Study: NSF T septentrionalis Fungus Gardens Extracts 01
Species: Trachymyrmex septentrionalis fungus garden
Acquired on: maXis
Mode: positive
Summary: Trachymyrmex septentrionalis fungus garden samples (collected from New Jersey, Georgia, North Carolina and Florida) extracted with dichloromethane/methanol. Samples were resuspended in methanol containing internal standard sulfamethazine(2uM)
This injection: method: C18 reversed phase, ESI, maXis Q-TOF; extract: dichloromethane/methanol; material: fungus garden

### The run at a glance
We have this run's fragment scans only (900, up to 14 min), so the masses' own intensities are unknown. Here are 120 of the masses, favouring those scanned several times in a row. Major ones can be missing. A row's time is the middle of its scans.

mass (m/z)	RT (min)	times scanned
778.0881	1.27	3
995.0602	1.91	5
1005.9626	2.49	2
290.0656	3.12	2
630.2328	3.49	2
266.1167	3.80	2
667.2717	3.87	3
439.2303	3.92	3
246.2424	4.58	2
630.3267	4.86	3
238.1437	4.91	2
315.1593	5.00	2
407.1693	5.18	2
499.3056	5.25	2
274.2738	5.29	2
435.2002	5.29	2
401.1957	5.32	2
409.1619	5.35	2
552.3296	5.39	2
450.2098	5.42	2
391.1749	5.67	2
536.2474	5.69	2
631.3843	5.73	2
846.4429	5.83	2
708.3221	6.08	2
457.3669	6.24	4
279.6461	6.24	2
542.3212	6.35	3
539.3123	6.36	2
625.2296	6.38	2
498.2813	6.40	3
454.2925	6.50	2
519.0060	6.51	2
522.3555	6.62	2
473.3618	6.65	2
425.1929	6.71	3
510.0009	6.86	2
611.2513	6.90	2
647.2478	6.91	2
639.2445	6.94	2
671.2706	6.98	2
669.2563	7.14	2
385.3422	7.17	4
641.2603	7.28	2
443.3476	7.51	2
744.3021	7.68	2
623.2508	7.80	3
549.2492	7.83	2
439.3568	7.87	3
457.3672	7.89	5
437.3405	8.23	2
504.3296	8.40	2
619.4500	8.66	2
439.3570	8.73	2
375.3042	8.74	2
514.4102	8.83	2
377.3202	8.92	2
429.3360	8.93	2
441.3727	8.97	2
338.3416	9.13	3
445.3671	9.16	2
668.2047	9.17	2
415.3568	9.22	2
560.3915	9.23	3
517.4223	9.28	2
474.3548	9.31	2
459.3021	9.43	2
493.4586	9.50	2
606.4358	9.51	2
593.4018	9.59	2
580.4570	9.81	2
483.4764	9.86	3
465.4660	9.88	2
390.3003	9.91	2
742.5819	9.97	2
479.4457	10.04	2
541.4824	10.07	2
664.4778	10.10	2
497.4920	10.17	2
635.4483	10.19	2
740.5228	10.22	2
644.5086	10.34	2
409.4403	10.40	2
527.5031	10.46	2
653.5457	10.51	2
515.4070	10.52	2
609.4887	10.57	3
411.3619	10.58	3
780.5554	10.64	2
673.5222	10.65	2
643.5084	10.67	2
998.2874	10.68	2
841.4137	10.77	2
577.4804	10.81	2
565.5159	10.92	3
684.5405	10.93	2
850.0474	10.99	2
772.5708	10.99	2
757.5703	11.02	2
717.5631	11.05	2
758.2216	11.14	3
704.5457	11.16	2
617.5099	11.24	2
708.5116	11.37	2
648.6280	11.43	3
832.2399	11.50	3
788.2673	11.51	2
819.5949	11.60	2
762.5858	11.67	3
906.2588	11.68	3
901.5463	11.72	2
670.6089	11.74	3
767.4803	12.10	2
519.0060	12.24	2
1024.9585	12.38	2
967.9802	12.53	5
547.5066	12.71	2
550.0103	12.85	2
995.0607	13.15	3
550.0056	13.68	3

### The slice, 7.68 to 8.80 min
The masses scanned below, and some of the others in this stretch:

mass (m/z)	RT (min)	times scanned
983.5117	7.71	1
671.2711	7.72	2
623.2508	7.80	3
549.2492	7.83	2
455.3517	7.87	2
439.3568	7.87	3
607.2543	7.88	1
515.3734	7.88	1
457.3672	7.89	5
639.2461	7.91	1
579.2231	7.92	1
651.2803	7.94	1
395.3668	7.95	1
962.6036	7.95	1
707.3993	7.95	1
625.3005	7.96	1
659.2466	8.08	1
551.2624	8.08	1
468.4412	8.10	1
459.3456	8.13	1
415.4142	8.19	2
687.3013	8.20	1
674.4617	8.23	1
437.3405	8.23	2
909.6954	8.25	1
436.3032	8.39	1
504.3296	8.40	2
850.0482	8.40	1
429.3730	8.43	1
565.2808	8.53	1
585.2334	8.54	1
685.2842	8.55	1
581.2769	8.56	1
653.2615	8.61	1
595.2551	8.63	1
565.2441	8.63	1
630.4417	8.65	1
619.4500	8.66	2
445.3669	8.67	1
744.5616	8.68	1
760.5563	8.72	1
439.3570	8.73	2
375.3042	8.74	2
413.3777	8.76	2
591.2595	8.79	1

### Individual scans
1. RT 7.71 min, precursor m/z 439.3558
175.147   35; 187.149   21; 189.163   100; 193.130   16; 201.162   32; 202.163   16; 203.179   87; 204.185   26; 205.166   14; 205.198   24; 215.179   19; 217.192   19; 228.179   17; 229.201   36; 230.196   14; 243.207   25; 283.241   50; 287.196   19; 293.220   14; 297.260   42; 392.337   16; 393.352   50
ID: Ion formula C30H47O2+; adduct and structure open.

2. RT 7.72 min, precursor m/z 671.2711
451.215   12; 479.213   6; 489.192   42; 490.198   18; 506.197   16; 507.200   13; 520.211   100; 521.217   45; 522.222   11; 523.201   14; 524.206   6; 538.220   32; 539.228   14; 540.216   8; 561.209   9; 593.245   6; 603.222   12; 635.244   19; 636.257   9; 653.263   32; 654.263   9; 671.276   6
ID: Mass differences fit H2O to 653.263, C5H8O4 to 539.228. C36H39N4O9+; most likely C36H38N4O9 as [M+H]+. No structure assigned. Confidence 0.70.

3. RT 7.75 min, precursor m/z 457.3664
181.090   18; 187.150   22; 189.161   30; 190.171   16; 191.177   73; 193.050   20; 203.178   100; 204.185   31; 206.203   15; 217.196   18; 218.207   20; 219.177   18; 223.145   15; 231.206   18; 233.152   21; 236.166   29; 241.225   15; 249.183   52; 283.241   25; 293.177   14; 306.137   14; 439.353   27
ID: Ion formula C30H49O3+; adduct and structure open.

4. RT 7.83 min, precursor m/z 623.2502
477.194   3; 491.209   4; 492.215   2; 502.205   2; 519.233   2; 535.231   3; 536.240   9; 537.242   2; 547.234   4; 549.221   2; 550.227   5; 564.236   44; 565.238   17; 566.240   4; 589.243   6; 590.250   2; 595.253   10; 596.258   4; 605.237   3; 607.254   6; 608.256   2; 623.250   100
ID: Mass differences fit CO to 595.253. C35H35N4O7+; most likely C35H34N4O7 as [M+H]+. No structure assigned.

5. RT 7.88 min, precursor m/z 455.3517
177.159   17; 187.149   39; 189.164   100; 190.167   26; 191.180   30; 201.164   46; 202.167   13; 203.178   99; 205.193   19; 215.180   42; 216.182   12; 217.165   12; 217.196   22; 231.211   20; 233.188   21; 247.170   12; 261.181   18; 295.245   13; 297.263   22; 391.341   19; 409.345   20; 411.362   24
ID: Mass differences fit CO2 to 411.362, CH2O2 to 409.345. Ion formula C30H47O3+; adduct and structure open.

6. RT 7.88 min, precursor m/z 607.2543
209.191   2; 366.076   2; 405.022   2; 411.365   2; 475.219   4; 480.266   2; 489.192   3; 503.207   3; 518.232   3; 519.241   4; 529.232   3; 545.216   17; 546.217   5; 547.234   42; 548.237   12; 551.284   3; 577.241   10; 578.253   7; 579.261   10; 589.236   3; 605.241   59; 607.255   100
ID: Mass differences fit CO to 579.261, C2H4O2 to 547.234. Best ion formula, uncertain: C35H35N4O6+.

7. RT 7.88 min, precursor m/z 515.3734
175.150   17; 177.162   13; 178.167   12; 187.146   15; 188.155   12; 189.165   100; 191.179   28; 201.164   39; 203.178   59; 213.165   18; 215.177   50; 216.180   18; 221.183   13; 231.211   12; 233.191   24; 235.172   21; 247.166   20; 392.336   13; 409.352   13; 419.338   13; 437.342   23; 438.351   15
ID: Ion formula C32H51O5+; adduct and structure open.

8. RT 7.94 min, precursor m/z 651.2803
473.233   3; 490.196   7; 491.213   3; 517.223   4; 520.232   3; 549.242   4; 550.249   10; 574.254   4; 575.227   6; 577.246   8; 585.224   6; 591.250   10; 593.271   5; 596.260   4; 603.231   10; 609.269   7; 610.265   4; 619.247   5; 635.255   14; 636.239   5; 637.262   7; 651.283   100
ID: Mass differences fit C2H2O to 609.269. Best ion formula, uncertain: C37H39N4O7+. Confidence 0.58. Likely class: Tetrapyrroles and derivatives.

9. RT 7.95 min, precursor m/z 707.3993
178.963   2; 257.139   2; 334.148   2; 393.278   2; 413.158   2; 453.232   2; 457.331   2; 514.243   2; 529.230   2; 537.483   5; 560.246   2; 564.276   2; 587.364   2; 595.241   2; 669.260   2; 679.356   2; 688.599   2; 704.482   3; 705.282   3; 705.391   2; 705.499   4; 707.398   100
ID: Best ion formula, uncertain: C36H60NaO12+. This scan alone may not settle the call.

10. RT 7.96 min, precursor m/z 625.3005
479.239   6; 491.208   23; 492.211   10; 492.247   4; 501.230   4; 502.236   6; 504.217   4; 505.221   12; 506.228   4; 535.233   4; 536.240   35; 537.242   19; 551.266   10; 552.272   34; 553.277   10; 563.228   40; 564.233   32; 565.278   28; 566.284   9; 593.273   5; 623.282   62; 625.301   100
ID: Mass differences fit C2H4O2 to 565.278. C36H41N4O6+; most likely C36H40N4O6 as [M+H]+. No structure assigned. This scan alone may not settle the call. Confidence 0.70.
Possible structures for C36H40N4O6 [M+H]+ (probability):
  COC(=O)CCC1=C(C)c2cc3[nH]c(cc3C)cc3[nH]c(cc4nc(cc1n2)C(CCC(=O)OC)=C4C)c(CCC(=O)OC)c3C (0.05)
  COC(=O)CCc1c2[nH]c(c1C)C=c1[nH]c(c(C)c1C(C)=O)=Cc1[nH]c(c(C)c1C(C)=O)C=c1[nH]c(c(CCC(=O)OC)c1C)=C2 (0.04)
  CCC1=C(C)C2=CC3=C(C=CO)C(C)(O)C(=CC4=NC(=CC5=NC(=CC1=N2)C(C)=C5CCC(=O)OC)C(CCC(=O)OC)=C4C)N3 (0.04)
  not listed (0.87)

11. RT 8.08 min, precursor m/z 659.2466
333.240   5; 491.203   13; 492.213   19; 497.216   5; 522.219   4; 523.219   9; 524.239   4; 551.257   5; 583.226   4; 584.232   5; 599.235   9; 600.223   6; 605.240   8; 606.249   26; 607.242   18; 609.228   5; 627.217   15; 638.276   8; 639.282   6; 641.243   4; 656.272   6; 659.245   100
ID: Best ion formula, uncertain: C35H40NaO11+. This scan alone may not settle the call.

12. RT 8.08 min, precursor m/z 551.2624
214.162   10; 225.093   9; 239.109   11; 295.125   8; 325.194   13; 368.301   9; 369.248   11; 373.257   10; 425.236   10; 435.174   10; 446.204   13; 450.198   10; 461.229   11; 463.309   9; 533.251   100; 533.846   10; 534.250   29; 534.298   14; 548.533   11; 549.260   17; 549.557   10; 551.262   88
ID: Mass differences fit H2O to 533.251. Best ion formula, uncertain: C32H39O8+. This scan alone may not settle the call.

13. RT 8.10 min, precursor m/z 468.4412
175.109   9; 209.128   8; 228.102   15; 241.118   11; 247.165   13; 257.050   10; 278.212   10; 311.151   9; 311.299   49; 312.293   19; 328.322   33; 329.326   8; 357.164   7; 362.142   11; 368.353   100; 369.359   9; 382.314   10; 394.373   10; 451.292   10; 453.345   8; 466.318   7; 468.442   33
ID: Ion formula C29H58NO3+; adduct and structure open.

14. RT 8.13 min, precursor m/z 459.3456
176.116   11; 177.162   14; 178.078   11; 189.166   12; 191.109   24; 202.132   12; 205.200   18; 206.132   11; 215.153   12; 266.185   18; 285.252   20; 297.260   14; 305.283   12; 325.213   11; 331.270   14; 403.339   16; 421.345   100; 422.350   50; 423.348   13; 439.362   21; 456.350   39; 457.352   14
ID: Best ion formula, uncertain: C29H47O4+. This scan alone may not settle the call.

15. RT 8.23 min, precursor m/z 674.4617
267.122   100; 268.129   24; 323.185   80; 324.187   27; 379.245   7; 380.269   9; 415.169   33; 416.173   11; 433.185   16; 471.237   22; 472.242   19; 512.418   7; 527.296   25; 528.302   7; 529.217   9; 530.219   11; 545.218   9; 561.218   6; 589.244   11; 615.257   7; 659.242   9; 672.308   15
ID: [M+NH4]+ of C39H60O8, probably CC(C)(C)c1cc(CCC(=O)OCC(CO)(CO)COC(=O)CCc2cc(C(C)(C)C)c(O)c(C(C)(C)C)c2)cc(C(C)(C)C)c1O. This scan alone may not settle the call. Confidence 0.73.
Possible structures for C39H60O8 [M+NH4]+ (probability):
  CC(C)(C)c1cc(CCC(=O)OCC(CO)(CO)COC(=O)CCc2cc(C(C)(C)C)c(O)c(C(C)(C)C)c2)cc(C(C)(C)C)c1O (0.73)
  not listed (0.27)

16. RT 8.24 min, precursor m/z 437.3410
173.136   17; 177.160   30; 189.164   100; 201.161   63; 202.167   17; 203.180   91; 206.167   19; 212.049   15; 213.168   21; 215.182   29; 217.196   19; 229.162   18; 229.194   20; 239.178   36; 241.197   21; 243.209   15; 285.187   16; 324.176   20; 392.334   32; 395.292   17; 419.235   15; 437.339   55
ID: Ion formula C30H45O2+; adduct and structure open.

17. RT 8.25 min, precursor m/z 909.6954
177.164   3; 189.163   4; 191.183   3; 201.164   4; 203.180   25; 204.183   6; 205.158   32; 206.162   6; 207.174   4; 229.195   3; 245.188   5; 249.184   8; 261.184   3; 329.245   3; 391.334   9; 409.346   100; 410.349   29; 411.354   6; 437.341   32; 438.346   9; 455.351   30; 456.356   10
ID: Ion formula C60H93O6+; adduct and structure open. Confidence 0.95.

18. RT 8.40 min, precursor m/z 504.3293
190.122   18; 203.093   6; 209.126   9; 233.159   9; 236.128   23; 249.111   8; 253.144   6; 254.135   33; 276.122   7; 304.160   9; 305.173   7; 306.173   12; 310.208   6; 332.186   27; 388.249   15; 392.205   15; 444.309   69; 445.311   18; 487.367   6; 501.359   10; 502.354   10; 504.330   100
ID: Mass differences fit C2H4O2 to 444.309. C27H47NNaO6+; most likely C27H47NO6 as [M+Na]+. No structure assigned. This scan alone may not settle the call. Confidence 0.89.

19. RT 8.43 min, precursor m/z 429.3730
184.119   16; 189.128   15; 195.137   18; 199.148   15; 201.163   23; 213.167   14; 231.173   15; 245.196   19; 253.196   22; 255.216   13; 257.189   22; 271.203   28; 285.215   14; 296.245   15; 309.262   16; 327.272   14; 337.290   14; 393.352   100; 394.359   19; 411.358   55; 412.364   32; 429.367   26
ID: Mass differences fit 2 H2O to 393.352. Ion formula C29H49O2+; adduct and structure open.

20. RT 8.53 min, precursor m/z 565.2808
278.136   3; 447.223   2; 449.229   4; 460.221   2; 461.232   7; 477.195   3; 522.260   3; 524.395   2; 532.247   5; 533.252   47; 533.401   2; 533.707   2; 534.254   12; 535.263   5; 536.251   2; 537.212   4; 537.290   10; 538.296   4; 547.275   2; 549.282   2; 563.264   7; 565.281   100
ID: C34H37N4O4+; most likely C34H36N4O4 as [M+H]+. No structure assigned. Confidence 0.76. Likely class: Tetrapyrroles and derivatives.
Possible structures for C34H36N4O4 [M+H]+ (probability):
  C=Cc1c2[nH]c(c1C)C=C1NC(=C3c4[nH]c(c(C)c4C(=O)C3C(=O)OC)C=c3[nH]c(c(C=O)c3CC)=C2)C(CC)C1C (0.10)
  C=Cc1c2[nH]c(c1C)C=C1NC(=C3c4[nH]c(c(C)c4C(=O)C3C=O)C=c3[nH]c(c(C)c3CC)=C2)C(CCC(=O)O)C1C (0.04)
  C=Cc1c2[nH]c(c1C)C=C1NC(=C3c4[nH]c(c(C)c4C(=O)C3C(=O)OC)C=c3[nH]c(c(C)c3C)=C2)C(CCC=O)C1C (0.03)
  not listed (0.83)

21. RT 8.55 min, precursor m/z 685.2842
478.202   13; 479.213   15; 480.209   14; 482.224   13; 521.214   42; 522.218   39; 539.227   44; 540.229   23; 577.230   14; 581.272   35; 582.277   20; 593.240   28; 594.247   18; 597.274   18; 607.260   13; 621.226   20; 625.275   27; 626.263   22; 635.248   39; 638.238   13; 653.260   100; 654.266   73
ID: Mass differences fit CH4O to 653.260, C6H10O4 to 539.227. No confident formula. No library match.

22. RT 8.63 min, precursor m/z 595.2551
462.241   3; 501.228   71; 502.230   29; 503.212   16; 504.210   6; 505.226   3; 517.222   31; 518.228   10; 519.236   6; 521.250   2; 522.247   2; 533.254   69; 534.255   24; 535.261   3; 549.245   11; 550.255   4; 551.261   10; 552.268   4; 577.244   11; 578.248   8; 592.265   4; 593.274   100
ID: Mass differences fit H2O to 577.244. Best ion formula, uncertain: C34H35N4O6+.

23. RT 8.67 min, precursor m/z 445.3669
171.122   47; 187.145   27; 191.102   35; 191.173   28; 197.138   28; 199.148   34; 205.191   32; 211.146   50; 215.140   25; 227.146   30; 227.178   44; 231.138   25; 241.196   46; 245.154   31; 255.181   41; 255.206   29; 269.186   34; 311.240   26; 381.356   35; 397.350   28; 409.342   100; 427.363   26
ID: Best ion formula, uncertain: C29H49O3+. Some main peaks are unassigned, so the spectrum may be mixed.

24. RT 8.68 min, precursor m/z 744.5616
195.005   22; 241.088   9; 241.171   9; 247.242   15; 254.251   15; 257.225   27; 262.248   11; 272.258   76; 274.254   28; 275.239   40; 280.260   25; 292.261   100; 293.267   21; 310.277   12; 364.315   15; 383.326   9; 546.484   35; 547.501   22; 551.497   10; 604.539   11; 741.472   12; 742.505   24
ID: Best ion formula, uncertain: C41H78NO10+. This scan alone may not settle the call.

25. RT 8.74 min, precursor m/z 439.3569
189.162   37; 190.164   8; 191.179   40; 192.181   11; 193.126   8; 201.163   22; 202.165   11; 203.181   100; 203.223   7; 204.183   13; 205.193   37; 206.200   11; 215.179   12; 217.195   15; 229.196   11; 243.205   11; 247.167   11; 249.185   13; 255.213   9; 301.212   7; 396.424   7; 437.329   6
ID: Ion formula C30H47O2+; adduct and structure open. This scan alone may not settle the call.

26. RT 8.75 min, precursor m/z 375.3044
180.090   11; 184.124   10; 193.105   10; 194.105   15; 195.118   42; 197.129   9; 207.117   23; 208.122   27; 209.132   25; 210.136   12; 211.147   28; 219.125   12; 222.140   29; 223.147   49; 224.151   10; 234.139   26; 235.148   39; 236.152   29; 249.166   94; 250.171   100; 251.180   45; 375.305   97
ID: Best ion formula, uncertain: C28H39+. This scan alone may not settle the call. Confidence 0.76.

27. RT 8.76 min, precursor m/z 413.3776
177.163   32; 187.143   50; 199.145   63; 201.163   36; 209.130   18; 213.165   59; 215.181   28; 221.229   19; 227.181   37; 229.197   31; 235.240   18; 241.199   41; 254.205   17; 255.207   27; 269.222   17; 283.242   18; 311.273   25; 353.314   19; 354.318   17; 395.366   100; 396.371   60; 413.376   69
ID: Mass differences fit H2O to 395.366. Ion formula C29H49O+; adduct and structure open.

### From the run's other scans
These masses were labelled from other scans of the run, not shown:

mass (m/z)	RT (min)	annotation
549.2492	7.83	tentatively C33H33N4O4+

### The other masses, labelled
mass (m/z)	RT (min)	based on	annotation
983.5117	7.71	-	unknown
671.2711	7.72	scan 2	probably C36H38N4O9 [M+H]+
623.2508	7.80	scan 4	probably C35H34N4O7 [M+H]+
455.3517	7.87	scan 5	probably C30H47O3+
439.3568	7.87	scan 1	probably C30H47O2+
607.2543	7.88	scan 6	tentatively C35H35N4O6+
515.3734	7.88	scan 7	probably C32H51O5+
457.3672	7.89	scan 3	probably C30H49O3+
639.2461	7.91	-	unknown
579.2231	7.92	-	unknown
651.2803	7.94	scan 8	tentatively C37H39N4O7+
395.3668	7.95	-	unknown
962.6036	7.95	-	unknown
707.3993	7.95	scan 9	tentatively C36H60NaO12+
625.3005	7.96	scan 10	probably C36H40N4O6 [M+H]+
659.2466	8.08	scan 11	tentatively C35H40NaO11+
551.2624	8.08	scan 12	tentatively C32H39O8+
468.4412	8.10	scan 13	probably C29H58NO3+
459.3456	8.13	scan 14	tentatively C29H47O4+
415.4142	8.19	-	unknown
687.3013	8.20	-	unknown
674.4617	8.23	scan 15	likely CC(C)(C)c1cc(CCC(=O)OCC(CO)(CO)COC(=O)CCc2cc(C(C)(C)C)c(O)c(C(C)(C)C)c2)cc(C(C)(C)C)c1O, C39H60O8 [M+NH4]+, usually a lab contaminant
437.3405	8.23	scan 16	probably C30H45O2+
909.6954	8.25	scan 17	C60H93O6+
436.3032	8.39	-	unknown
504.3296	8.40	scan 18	probably C27H47NO6 [M+Na]+
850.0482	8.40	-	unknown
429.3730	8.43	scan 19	probably C29H49O2+
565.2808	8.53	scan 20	probably C34H36N4O4 [M+H]+
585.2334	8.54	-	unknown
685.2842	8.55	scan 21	unknown
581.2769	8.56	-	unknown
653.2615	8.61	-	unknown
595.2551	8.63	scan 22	tentatively C34H35N4O6+
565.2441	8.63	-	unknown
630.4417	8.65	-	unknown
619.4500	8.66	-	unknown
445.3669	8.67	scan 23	tentatively C29H49O3+ (the spectrum may be mixed)
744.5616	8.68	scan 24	tentatively C41H78NO10+
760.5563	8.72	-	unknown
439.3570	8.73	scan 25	probably C30H47O2+
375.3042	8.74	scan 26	tentatively C28H39+
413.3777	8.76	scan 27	probably C29H49O+
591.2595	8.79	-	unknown